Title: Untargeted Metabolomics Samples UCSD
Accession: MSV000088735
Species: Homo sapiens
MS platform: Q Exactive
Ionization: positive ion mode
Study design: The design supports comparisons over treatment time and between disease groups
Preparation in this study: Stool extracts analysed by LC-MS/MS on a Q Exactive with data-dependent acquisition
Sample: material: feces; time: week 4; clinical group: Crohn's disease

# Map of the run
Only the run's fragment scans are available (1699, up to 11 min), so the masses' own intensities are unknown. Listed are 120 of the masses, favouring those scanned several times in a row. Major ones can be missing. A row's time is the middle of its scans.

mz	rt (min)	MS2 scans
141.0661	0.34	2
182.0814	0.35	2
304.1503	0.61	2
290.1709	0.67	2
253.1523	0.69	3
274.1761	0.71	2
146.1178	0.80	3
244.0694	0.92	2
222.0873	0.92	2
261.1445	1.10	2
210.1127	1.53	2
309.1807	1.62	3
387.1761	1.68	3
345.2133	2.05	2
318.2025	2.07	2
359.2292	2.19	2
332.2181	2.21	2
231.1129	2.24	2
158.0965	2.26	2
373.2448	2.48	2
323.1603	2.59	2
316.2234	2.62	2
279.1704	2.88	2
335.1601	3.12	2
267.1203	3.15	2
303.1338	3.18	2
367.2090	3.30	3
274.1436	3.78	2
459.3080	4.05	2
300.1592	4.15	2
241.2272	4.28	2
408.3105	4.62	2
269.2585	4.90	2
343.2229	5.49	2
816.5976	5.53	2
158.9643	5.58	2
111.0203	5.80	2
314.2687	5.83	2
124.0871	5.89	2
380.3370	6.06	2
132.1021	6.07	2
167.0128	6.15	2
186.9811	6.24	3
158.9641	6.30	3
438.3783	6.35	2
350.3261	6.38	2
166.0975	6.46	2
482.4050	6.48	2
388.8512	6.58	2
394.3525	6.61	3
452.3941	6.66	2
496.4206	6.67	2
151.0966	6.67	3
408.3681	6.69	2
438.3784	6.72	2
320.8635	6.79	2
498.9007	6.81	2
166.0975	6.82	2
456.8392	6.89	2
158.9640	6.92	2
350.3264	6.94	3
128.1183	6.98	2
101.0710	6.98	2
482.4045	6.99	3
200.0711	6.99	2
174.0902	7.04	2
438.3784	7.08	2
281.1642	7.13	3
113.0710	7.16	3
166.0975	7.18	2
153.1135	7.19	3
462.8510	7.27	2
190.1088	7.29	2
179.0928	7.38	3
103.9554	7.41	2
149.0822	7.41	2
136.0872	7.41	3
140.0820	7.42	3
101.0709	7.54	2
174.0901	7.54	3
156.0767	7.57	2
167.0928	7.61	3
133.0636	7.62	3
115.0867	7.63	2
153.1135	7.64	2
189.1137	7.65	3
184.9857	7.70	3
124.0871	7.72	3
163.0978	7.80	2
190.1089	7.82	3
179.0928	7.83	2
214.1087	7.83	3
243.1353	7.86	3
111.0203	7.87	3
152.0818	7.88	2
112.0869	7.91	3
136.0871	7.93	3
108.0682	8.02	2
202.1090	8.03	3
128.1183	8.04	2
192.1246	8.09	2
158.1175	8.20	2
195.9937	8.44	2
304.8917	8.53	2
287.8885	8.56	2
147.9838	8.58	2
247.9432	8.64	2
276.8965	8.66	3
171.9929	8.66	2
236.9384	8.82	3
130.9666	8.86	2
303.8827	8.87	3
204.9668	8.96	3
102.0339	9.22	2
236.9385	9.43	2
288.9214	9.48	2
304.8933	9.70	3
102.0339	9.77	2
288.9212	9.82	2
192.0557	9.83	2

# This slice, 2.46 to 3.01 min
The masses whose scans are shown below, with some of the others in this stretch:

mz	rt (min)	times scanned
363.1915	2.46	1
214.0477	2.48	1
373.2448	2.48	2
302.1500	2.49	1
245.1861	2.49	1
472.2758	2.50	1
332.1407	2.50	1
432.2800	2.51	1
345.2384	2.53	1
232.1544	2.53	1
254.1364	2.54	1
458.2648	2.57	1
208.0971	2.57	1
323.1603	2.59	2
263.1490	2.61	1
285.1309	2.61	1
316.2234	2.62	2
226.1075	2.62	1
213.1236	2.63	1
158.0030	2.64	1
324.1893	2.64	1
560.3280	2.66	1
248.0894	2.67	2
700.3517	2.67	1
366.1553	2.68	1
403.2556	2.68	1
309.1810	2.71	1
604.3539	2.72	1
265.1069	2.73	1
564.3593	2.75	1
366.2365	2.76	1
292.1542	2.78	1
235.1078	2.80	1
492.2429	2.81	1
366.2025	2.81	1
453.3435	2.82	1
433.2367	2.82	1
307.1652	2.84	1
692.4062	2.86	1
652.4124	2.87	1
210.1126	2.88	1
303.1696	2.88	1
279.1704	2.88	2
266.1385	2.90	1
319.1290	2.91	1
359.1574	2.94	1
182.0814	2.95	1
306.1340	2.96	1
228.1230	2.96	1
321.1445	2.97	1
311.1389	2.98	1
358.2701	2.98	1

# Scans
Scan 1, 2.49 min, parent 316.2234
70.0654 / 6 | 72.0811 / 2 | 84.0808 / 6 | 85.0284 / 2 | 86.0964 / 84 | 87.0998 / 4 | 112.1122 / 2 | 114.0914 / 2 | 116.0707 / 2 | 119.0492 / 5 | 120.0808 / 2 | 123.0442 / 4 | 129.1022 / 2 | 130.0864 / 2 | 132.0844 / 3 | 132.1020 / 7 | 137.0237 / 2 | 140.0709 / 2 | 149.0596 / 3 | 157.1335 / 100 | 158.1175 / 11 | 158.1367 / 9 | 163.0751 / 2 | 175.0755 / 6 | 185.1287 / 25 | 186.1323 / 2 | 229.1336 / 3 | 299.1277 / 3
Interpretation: Likely formula C15H29N3O4 ([M+H]+, ion C15H30N3O4+). (p = 0.98).
Annotated peaks:
- 70.0654 C4H8N+
- 84.0808 C5H10N+
- 86.0964 C5H12N+
- 119.0492 C8H7O+
- 123.0442 C7H7O2+
- 132.1020 C6H14NO2+
- 157.1335 C8H17N2O+
- 158.1175 C8H16NO2+
- 185.1287 C9H17N2O2+
Chance of each structure for C15H29N3O4 [M+H]+:
- 0.08 Ala-Ile-Ile, CCC(C)C(NC(=O)C(NC(=O)C(C)N)C(C)CC)C(=O)O
- 0.06 Ala-Ile-Leu, CCC(C)C(NC(=O)C(C)N)C(=O)NC(CC(C)C)C(=O)O
- 0.05 Ala-Leu-Ile, CCC(C)C(NC(=O)C(CC(C)C)NC(=O)C(C)N)C(=O)O
- 0.03 Ala-Leu-Leu, CC(C)CC(NC(=O)C(CC(C)C)NC(=O)C(C)N)C(=O)O
- 0.78 not listed

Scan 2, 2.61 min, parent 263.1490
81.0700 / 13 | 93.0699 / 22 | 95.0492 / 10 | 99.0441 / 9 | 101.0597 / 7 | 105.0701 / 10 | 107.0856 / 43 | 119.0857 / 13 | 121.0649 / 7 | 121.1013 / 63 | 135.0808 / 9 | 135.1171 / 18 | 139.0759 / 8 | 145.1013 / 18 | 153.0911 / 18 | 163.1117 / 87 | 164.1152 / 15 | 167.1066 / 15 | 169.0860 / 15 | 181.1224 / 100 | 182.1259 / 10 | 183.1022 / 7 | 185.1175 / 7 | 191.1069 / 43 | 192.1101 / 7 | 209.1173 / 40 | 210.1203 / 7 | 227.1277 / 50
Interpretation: Likely formula C12H22O6 ([M+H]+, ion C12H23O6+). (p = 0.99).
Annotated peaks:
- 81.0700 C6H9+
- 93.0699 C7H9+
- 95.0492 C6H7O+
- 99.0441 C5H7O2+
- 101.0597 C5H9O2+
- 105.0701 C8H9+
- 107.0856 C8H11+
- 119.0857 C9H11+
- 121.0649 C8H9O+
- 121.1013 C9H13+
- 135.0808 C9H11O+
- 135.1171 C10H15+
- 139.0759 C8H11O2+
- 145.1013 C11H13+
- 153.0911 C9H13O2+
- 163.1117 C11H15O+
- 167.1066 C10H15O2+
- 169.0860 C9H13O3+
- 181.1224 C11H17O2+
- 183.1022 C10H15O3+
- 185.1175 C10H17O3+
- 191.1069 C12H15O2+
- 209.1173 C12H17O3+
- 227.1277 C12H19O4+

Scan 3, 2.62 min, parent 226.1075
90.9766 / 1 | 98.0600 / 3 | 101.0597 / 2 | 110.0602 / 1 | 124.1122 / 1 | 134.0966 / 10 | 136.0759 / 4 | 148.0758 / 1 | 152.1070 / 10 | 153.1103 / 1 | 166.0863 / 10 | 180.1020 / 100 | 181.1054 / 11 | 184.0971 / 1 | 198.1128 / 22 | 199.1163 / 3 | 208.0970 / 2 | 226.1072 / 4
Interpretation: Ion formula C11H16NO4+; adduct and structure open. (p = 1.00).
Annotated peaks:
- 134.0966 C9H12N+
- 136.0759 C8H10NO+
- 152.1070 C9H14NO+
- 166.0863 C9H12NO2+
- 180.1020 C10H14NO2+
- 198.1128 C10H16NO3+
- 226.1072 C11H16NO4+ precursor

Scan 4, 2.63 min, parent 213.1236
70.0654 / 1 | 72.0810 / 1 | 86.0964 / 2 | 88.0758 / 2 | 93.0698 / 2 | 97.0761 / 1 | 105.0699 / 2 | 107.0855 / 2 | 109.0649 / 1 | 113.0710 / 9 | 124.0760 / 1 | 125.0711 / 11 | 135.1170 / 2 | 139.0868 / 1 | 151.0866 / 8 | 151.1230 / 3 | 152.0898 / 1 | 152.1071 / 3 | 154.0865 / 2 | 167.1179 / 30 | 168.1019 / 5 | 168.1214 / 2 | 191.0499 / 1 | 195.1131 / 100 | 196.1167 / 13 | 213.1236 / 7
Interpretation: Ion formula C10H17N2O3+; adduct and structure open. (p = 0.99).
Annotated peaks:
- 113.0710 C5H9N2O+
- 125.0711 C6H9N2O+
- 151.0866 C8H11N2O+
- 167.1179 C9H15N2O+
- 168.1019 C9H14NO2+
- 195.1131 C10H15N2O2+
- 213.1236 C10H17N2O3+ precursor

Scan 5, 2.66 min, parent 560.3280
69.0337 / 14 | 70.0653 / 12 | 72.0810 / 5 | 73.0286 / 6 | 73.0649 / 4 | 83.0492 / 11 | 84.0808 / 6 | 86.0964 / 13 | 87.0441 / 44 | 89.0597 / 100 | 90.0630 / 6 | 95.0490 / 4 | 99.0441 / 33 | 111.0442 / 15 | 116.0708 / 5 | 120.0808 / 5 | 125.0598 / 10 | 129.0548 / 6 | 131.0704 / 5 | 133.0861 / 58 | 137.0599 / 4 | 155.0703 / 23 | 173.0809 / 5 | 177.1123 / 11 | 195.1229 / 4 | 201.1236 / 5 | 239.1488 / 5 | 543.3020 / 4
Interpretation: Likely formula C24H46O13 ([M+NH4]+, ion C24H50NO13+). (p = 0.97).
Annotated peaks:
- 69.0337 C4H5O+
- 73.0286 C3H5O2+
- 83.0492 C5H7O+
- 87.0441 C4H7O2+
- 89.0597 C4H9O2+
- 95.0490 C6H7O+
- 99.0441 C5H7O2+
- 111.0442 C6H7O2+
- 125.0598 C7H9O2+
- 129.0548 C6H9O3+
- 131.0704 C6H11O3+
- 133.0861 C6H13O3+
- 155.0703 C8H11O3+
- 173.0809 C8H13O4+
- 177.1123 C8H17O4+
- 239.1488 C10H23O6+

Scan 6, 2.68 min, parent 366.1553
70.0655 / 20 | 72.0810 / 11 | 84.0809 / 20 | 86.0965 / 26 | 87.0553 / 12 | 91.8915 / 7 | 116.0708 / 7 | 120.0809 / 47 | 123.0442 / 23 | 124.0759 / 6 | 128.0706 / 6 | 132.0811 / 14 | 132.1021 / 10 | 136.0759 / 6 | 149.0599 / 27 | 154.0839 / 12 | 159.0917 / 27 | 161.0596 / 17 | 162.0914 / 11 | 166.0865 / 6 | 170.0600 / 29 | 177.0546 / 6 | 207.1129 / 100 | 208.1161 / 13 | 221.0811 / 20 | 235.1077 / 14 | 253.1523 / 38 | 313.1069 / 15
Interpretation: By mass alone: 166.0865 C9H12NO2+, 159.0917 C10H11N2+, 136.0759 C8H10NO+, 132.1021 C6H14NO2+, 132.0811 C9H10N+, 128.0706 C6H10NO2+, 124.0759 C7H10NO+, 123.0442 C7H7O2+, 120.0809 C8H10N+, 116.0708 C5H10NO2+, 87.0553 C3H7N2O+, 86.0965 C5H12N+, 84.0809 C5H10N+, 72.0810 C4H10N+, 70.0655 C4H8N+. Commonly read as 159.0917 (tryptophan immonium), 120.0809 (phenylalanine immonium), 86.0965 (leucine or isoleucine immonium), though other structures fit.

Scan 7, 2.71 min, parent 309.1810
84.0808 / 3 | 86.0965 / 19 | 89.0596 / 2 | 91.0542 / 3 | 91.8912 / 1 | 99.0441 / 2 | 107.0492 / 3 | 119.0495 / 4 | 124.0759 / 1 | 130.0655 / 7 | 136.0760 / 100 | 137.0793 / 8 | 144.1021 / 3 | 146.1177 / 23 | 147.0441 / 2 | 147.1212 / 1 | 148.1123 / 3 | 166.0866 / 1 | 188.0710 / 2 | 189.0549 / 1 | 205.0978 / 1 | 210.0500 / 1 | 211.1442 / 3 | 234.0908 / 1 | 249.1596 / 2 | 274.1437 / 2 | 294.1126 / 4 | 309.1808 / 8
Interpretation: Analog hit: H-Tyr-Leu-OH | CC(C)CC(NC(=O)C(N)Cc1ccc(O)cc1)C(=O)O | [M+H]+ | delta +14.0157 | +CH2. So [M+H]+ of C16H24N2O4. Reads as one more CH2 (methylated form or homolog). The formula is firmer than the structure.
Annotated peaks:
- 86.0965 C5H12N+
- 91.0542 C7H7+
- 119.0495 C8H7O+
- 136.0760 C8H10NO+
- 144.1021 C7H14NO2+
- 146.1177 C7H16NO2+
- 147.0441 C9H7O2+
- 249.1596 C14H21N2O2+
- 309.1808 C16H25N2O4+ precursor

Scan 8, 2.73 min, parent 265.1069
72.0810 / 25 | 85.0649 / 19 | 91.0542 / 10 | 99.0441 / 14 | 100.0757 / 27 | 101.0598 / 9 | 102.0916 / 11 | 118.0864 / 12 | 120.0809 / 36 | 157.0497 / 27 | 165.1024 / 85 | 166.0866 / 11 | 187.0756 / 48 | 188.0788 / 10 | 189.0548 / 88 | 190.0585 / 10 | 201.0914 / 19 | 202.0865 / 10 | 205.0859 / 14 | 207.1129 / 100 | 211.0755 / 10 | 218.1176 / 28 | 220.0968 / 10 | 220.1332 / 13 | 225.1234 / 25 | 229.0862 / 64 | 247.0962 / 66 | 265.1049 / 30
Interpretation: Mass differences fit H2O to 247.0962, 2 H2O to 229.0862, C2H4O2 to 205.0859, CH2O2 + H2O to 201.0914. By mass alone: 157.0497 C7H9O4+, 120.0809 C8H10N+, 118.0864 C5H12NO2+, 102.0916 C5H12NO+, 101.0598 C5H9O2+, 100.0757 C5H10NO+, 99.0441 C5H7O2+, 91.0542 C7H7+, 85.0649 C5H9O+, 72.0810 C4H10N+. Commonly read as 120.0809 (phenylalanine immonium), though other structures fit.

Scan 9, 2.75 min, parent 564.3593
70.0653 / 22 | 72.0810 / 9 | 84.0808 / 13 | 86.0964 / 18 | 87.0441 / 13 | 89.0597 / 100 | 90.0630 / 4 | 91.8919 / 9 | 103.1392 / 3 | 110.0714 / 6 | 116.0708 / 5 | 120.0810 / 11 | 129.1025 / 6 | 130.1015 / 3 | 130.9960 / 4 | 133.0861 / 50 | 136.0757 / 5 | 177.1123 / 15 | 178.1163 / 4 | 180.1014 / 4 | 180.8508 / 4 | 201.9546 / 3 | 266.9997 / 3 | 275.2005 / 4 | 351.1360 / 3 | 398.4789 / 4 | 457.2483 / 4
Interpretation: Ion formula C24H54NO13+; adduct and structure open. (p = 1.00). Likely class: Organooxygen compounds.
Annotated peaks:
- 87.0441 C4H7O2+
- 89.0597 C4H9O2+
- 133.0861 C6H13O3+
- 177.1123 C8H17O4+
- 275.2005 C18H27O2+

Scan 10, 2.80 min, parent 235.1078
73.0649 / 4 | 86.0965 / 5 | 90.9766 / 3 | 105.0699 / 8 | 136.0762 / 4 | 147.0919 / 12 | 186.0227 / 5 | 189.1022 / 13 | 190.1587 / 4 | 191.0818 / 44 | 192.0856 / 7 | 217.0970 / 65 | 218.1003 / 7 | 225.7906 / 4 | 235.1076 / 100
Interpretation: Ion formula C12H15N2O3+; adduct and structure open. (p = 1.00).
Annotated peaks:
- 73.0649 C4H9O+
- 105.0699 C8H9+
- 136.0762 C8H10NO+
- 147.0919 C9H11N2+
- 189.1022 C11H13N2O+
- 191.0818 C10H11N2O2+
- 217.0970 C12H13N2O2+
- 235.1076 C12H15N2O3+ precursor

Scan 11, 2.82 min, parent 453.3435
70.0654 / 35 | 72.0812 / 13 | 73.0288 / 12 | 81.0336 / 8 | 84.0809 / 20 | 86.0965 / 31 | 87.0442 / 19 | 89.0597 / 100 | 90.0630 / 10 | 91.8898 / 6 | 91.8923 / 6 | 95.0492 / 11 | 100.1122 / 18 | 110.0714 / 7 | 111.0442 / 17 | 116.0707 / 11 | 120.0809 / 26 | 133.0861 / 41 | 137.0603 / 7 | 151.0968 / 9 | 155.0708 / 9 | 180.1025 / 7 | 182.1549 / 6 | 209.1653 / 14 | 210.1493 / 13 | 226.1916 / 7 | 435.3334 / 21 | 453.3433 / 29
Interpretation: Best ion formula, uncertain: C24H45N4O4+. (p = 0.81).
Annotated peaks:
- 70.0654 C4H8N+
- 72.0812 C4H10N+
- 73.0288 C3H5O2+
- 81.0336 C5H5O+
- 84.0809 C5H10N+
- 86.0965 C5H12N+
- 87.0442 C4H7O2+
- 95.0492 C6H7O+
- 100.1122 C6H14N+
- 110.0714 C5H8N3+
- 111.0442 C6H7O2+
- 116.0707 C5H10NO2+
- 120.0809 C8H10N+
- 137.0603 C8H9O2+
- 151.0968 C6H15O4+
- 155.0708 C8H11O3+
- 180.1025 C10H14NO2+
- 182.1549 C11H20NO+
- 209.1653 C12H21N2O+
- 210.1493 C12H20NO2+
- 226.1916 C12H24N3O+
- 435.3334 C24H43N4O3+
- 453.3433 C24H45N4O4+ precursor
Chance of each structure for C24H44N4O4 [M+H]+:
- 0.35 O=C1CCCCC(=O)NCCCCCCNC(=O)CCCCC(=O)NCCCCCCN1
- 0.04 O=C1CCCCCNC(=O)CCCCCNC(=O)CCCCCNC(=O)CCCCCN1
- 0.03 CC(C)CC1NC(=O)C(CC(C)C)NC(=O)C(CC(C)C)NC(=O)C(CC(C)C)NC1=O
- 0.03 O=C1CCCCCCC(=O)NCCCCNC(=O)CCCCCCC(=O)NCCCCN1 (in silico)
- 0.55 not listed

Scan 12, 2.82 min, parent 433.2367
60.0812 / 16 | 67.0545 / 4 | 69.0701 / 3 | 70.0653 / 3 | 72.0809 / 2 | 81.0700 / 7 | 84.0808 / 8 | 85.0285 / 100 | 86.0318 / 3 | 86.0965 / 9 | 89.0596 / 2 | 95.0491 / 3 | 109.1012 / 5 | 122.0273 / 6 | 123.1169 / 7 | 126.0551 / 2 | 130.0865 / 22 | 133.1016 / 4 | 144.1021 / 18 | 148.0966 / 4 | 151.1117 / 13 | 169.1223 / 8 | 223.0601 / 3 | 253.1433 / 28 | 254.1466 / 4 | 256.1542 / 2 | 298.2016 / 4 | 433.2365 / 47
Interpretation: Likely formula C20H36N2O6S ([M+H]+, ion C20H37N2O6S+). (p = 0.92).
Annotated peaks:
- 60.0812 C3H10N+
- 81.0700 C6H9+
- 84.0808 C5H10N+
- 85.0285 C4H5O2+
- 86.0965 C5H12N+
- 109.1012 C8H13+
- 122.0273 C3H8NO2S+
- 123.1169 C9H15+
- 130.0865 C6H12NO2+
- 133.1016 C10H13+
- 144.1021 C7H14NO2+
- 148.0966 C6H14NO3+
- 151.1117 C10H15O+
- 169.1223 C10H17O2+
- 253.1433 C14H21O4+
- 298.2016 C16H28NO4+
- 433.2365 C20H37N2O6S+ precursor
Chance of each structure for C20H36N2O6S [M+H]+:
- 0.14 CCCCCC=CC(CC(=O)OC(CC(=O)[O-])C[N+](C)(C)C)SCC(N)C(=O)O (in silico)
- 0.03 CCCCCC=CC(CC(=O)OC(CCC(=O)[O-])[N+](C)(C)C)SCC(N)C(=O)O (in silico)
- 0.83 not listed

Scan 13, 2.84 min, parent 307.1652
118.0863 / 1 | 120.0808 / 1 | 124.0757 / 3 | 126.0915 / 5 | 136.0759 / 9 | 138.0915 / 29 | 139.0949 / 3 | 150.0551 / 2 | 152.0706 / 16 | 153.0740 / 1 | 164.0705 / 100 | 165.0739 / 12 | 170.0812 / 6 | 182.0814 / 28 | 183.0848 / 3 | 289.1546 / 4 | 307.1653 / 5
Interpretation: Ion formula C16H23N2O4+; adduct and structure open. (p = 0.99).
Annotated peaks:
- 126.0915 C7H12NO+
- 136.0759 C8H10NO+
- 138.0915 C8H12NO+
- 152.0706 C8H10NO2+
- 164.0705 C9H10NO2+
- 170.0812 C8H12NO3+
- 182.0814 C9H12NO3+
- 307.1653 C16H23N2O4+ precursor

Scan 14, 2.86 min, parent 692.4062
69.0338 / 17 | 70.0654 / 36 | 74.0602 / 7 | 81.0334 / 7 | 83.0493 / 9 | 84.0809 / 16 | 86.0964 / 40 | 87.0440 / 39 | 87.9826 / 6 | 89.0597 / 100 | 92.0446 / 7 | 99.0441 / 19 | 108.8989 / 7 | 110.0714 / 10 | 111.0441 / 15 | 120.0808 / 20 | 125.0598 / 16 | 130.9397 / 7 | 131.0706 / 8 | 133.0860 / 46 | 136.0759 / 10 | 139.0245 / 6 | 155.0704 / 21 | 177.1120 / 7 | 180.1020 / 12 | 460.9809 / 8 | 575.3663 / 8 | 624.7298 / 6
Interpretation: Ion formula C30H62NO16+; adduct and structure open. (p = 0.95).
Annotated peaks:
- 69.0338 C4H5O+
- 81.0334 C5H5O+
- 83.0493 C5H7O+
- 87.0440 C4H7O2+
- 89.0597 C4H9O2+
- 99.0441 C5H7O2+
- 111.0441 C6H7O2+
- 125.0598 C7H9O2+
- 131.0706 C6H11O3+
- 133.0860 C6H13O3+
- 139.0245 C3H7O6+
- 155.0704 C8H11O3+
- 177.1120 C8H17O4+
- 180.1020 C10H14NO2+

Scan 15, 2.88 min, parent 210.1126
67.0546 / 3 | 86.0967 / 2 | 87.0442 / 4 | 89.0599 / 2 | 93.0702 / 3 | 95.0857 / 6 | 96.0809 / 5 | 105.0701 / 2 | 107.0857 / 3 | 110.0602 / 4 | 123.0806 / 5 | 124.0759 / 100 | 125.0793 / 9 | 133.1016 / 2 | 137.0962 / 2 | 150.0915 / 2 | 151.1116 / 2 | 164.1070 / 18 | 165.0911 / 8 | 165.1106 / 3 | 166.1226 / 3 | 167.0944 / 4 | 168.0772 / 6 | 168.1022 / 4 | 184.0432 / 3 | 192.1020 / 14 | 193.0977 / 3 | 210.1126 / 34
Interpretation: Likely formula C11H15NO3 ([M+H]+, ion C11H16NO3+). (p = 0.76).
Annotated peaks:
- 87.0442 C4H7O2+
- 95.0857 C7H11+
- 96.0809 C6H10N+
- 123.0806 C8H11O+
- 124.0759 C7H10NO+
- 164.1070 C10H14NO+
- 165.0911 C10H13O2+
- 168.1022 C9H14NO2+
- 192.1020 C11H14NO2+
- 210.1126 C11H16NO3+ precursor

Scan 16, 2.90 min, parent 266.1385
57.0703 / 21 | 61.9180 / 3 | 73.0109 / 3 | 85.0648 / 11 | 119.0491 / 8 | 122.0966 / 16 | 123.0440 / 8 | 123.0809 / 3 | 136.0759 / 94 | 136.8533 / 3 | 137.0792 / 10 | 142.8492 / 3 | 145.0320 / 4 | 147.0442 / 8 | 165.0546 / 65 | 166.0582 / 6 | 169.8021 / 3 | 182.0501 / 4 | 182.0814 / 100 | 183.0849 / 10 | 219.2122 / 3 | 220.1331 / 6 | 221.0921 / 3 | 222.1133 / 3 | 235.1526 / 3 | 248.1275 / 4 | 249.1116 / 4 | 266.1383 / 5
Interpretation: Ion formula C14H20NO4+; adduct and structure open. (p = 1.00). Likely class: Carboxylic acids and derivatives.
Annotated peaks:
- 57.0703 C4H9+
- 85.0648 C5H9O+
- 119.0491 C8H7O+
- 122.0966 C8H12N+
- 123.0440 C7H7O2+
- 136.0759 C8H10NO+
- 147.0442 C9H7O2+
- 165.0546 C9H9O3+
- 182.0814 C9H12NO3+
- 220.1331 C13H18NO2+
- 266.1383 C14H20NO4+ precursor

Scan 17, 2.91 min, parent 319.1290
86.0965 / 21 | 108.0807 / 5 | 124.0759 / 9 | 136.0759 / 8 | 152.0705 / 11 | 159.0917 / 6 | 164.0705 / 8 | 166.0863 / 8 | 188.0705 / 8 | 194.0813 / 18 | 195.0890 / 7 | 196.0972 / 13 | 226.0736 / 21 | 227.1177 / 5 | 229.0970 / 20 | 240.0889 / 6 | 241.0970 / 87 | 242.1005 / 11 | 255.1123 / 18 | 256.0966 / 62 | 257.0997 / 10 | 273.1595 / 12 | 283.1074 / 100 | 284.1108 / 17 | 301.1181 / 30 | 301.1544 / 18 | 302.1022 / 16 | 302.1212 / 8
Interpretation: Likely formula C16H18N2O5 ([M+H]+, ion C16H19N2O5+). (p = 0.94).
Annotated peaks:
- 86.0965 C5H12N+
- 108.0807 C7H10N+
- 124.0759 C7H10NO+
- 136.0759 C8H10NO+
- 152.0705 C8H10NO2+
- 159.0917 C10H11N2+
- 164.0705 C9H10NO2+
- 166.0863 C9H12NO2+
- 188.0705 C11H10NO2+
- 194.0813 C10H12NO3+
- 196.0972 C10H14NO3+
- 226.0736 C13H10N2O2+•
- 227.1177 C14H15N2O+
- 229.0970 C13H13N2O2+
- 241.0970 C14H13N2O2+
- 255.1123 C15H15N2O2+
- 256.0966 C15H14NO3+
- 283.1074 C16H15N2O3+
- 301.1181 C16H17N2O4+
- 302.1022 C16H16NO5+
Chance of each structure for C16H18N2O5 [M+H]+:
- 0.19 C=CC1=C(C)C(=O)NC1(O)C=C1NC(=O)C(CCC(=O)O)=C1C
- 0.08 C=CC1=C(C)C(=O)NC1=CC1(O)NC(=O)C(CCC(=O)O)=C1C
- 0.06 C=CC1=C(C)C(O)(C=C2NC(=O)C(CCC(=O)O)=C2C)NC1=O
- 0.67 not listed

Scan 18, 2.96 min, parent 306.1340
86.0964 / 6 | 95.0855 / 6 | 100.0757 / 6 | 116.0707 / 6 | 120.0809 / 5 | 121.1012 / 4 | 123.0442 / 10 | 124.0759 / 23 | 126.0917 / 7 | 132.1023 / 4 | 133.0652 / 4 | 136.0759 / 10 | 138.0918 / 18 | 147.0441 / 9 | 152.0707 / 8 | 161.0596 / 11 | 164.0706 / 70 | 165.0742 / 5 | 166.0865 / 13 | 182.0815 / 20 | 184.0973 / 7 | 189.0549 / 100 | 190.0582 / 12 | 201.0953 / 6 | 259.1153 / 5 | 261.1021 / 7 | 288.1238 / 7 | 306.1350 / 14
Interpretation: Likely formula C16H19NO5 ([M+H]+, ion C16H20NO5+). (p = 0.93).
Annotated peaks:
- 86.0964 C5H12N+
- 95.0855 C7H11+
- 100.0757 C5H10NO+
- 116.0707 C5H10NO2+
- 120.0809 C8H10N+
- 121.1012 C9H13+
- 123.0442 C7H7O2+
- 124.0759 C7H10NO+
- 126.0917 C7H12NO+
- 132.1023 C6H14NO2+
- 133.0652 C9H9O+
- 136.0759 C8H10NO+
- 138.0918 C8H12NO+
- 147.0441 C9H7O2+
- 152.0707 C8H10NO2+
- 161.0596 C10H9O2+
- 164.0706 C9H10NO2+
- 166.0865 C9H12NO2+
- 182.0815 C9H12NO3+
- 184.0973 C9H14NO3+
- 189.0549 C11H9O3+
- 288.1238 C16H18NO4+
- 306.1350 C16H20NO5+ precursor
Chance of each structure for C16H19NO5 [M+H]+:
- 0.15 CC(C)C(NC(=O)C=CC=Cc1ccc(O)c(O)c1)C(=O)O (in silico)
- 0.06 CC(C)C(NC(=O)C=CC=Cc1cc(O)cc(O)c1)C(=O)O (in silico)
- 0.79 not listed

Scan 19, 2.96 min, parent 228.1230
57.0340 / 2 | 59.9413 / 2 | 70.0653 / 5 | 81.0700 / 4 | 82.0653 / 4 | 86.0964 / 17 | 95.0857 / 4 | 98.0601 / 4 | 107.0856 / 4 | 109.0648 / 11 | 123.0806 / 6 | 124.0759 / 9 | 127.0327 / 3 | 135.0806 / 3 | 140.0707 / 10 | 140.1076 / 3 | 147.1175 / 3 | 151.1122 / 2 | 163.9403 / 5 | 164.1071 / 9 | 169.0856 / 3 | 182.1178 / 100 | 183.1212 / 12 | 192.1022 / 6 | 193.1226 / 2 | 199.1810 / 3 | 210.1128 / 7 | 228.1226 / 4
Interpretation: Likely formula C11H17NO4 ([M+H]+, ion C11H18NO4+). (p = 0.92).
Annotated peaks:
- 70.0653 C4H8N+
- 82.0653 C5H8N+
- 86.0964 C5H12N+
- 109.0648 C7H9O+
- 123.0806 C8H11O+
- 124.0759 C7H10NO+
- 140.0707 C7H10NO2+
- 164.1071 C10H14NO+
- 182.1178 C10H16NO2+
- 192.1022 C11H14NO2+
- 210.1128 C11H16NO3+
- 228.1226 C11H18NO4+ precursor

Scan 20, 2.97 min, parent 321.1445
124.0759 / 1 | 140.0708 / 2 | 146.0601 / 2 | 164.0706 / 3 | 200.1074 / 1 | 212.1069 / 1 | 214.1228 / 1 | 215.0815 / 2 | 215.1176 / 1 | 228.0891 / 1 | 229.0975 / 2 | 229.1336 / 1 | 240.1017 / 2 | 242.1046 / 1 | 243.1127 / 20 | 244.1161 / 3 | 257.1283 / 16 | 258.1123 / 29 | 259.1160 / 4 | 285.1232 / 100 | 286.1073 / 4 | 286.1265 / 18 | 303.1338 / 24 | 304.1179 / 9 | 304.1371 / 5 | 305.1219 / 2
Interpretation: Likely formula C16H20N2O5 ([M+H]+, ion C16H21N2O5+). (p = 0.90).
Annotated peaks:
- 243.1127 C14H15N2O2+
- 257.1283 C15H17N2O2+
- 258.1123 C15H16NO3+
- 285.1232 C16H17N2O3+
- 303.1338 C16H19N2O4+
- 304.1179 C16H18NO5+

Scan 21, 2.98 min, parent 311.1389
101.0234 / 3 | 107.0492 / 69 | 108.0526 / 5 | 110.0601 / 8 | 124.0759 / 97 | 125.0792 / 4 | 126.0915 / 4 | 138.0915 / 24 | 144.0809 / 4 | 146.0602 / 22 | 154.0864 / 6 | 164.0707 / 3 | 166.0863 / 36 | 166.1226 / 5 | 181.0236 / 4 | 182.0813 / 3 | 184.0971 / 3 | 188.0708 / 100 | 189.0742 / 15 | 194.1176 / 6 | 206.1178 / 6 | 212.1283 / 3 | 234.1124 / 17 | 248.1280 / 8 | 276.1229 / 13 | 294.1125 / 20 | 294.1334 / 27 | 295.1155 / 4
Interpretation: Likely formula C18H18N2O3 ([M+H]+, ion C18H19N2O3+). (p = 0.98).
Annotated peaks:
- 107.0492 C7H7O+
- 110.0601 C6H8NO+
- 124.0759 C7H10NO+
- 126.0915 C7H12NO+
- 138.0915 C8H12NO+
- 144.0809 C10H10N+
- 146.0602 C9H8NO+
- 154.0864 C8H12NO2+
- 166.0863 C9H12NO2+
- 188.0708 C11H10NO2+
- 206.1178 C12H16NO2+
- 234.1124 C13H16NO3+
- 294.1125 C18H16NO3+

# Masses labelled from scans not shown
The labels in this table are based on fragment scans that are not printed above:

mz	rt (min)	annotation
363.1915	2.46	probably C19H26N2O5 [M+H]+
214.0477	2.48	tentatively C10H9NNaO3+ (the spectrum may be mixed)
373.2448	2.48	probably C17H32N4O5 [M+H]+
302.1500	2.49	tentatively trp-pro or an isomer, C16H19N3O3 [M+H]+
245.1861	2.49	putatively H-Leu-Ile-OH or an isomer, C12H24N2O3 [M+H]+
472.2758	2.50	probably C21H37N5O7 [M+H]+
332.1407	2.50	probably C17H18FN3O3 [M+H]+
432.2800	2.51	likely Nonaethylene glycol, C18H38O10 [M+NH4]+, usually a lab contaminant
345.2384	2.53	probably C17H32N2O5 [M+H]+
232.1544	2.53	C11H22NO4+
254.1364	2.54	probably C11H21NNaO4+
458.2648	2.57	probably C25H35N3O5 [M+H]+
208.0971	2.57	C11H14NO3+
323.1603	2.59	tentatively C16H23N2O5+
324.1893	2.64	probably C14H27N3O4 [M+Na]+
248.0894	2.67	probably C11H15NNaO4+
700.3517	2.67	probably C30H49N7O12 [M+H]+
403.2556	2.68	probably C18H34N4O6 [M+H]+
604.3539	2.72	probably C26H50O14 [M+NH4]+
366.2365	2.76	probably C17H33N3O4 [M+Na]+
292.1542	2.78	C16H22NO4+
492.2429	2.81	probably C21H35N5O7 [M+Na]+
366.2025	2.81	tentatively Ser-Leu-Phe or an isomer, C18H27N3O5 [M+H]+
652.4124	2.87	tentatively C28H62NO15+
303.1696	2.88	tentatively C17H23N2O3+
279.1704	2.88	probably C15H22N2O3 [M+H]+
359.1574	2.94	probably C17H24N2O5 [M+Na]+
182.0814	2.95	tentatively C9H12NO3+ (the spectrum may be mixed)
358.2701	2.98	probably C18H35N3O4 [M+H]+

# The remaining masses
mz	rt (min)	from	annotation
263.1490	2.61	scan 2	probably C12H22O6 [M+H]+
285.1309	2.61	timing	probably [M+Na]+ of the molecule that gives 263.1490 (C12H22O6)
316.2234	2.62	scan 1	probably C15H29N3O4 [M+H]+
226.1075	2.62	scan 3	C11H16NO4+
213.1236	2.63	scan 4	C10H17N2O3+
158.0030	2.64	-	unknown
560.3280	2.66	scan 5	probably C24H46O13 [M+NH4]+
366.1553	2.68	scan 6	unknown
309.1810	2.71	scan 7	probably C16H24N2O4 [M+H]+
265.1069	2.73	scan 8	unknown
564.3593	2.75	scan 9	C24H54NO13+
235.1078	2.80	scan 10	C12H15N2O3+
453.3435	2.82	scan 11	tentatively C24H45N4O4+
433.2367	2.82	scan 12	probably C20H36N2O6S [M+H]+
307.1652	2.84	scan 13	C16H23N2O4+
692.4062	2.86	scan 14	C30H62NO16+
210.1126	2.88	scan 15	probably C11H15NO3 [M+H]+
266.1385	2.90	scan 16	C14H20NO4+
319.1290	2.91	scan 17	probably C16H18N2O5 [M+H]+
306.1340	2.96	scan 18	probably C16H19NO5 [M+H]+
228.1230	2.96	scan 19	probably C11H17NO4 [M+H]+
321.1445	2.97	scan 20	probably C16H20N2O5 [M+H]+
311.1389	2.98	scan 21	probably C18H18N2O3 [M+H]+

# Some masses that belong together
- At 2.61 min, 2 masses probably come from one molecule, C12H22O6: 263.1490 [M+H]+ and 285.1309 [M+Na]+.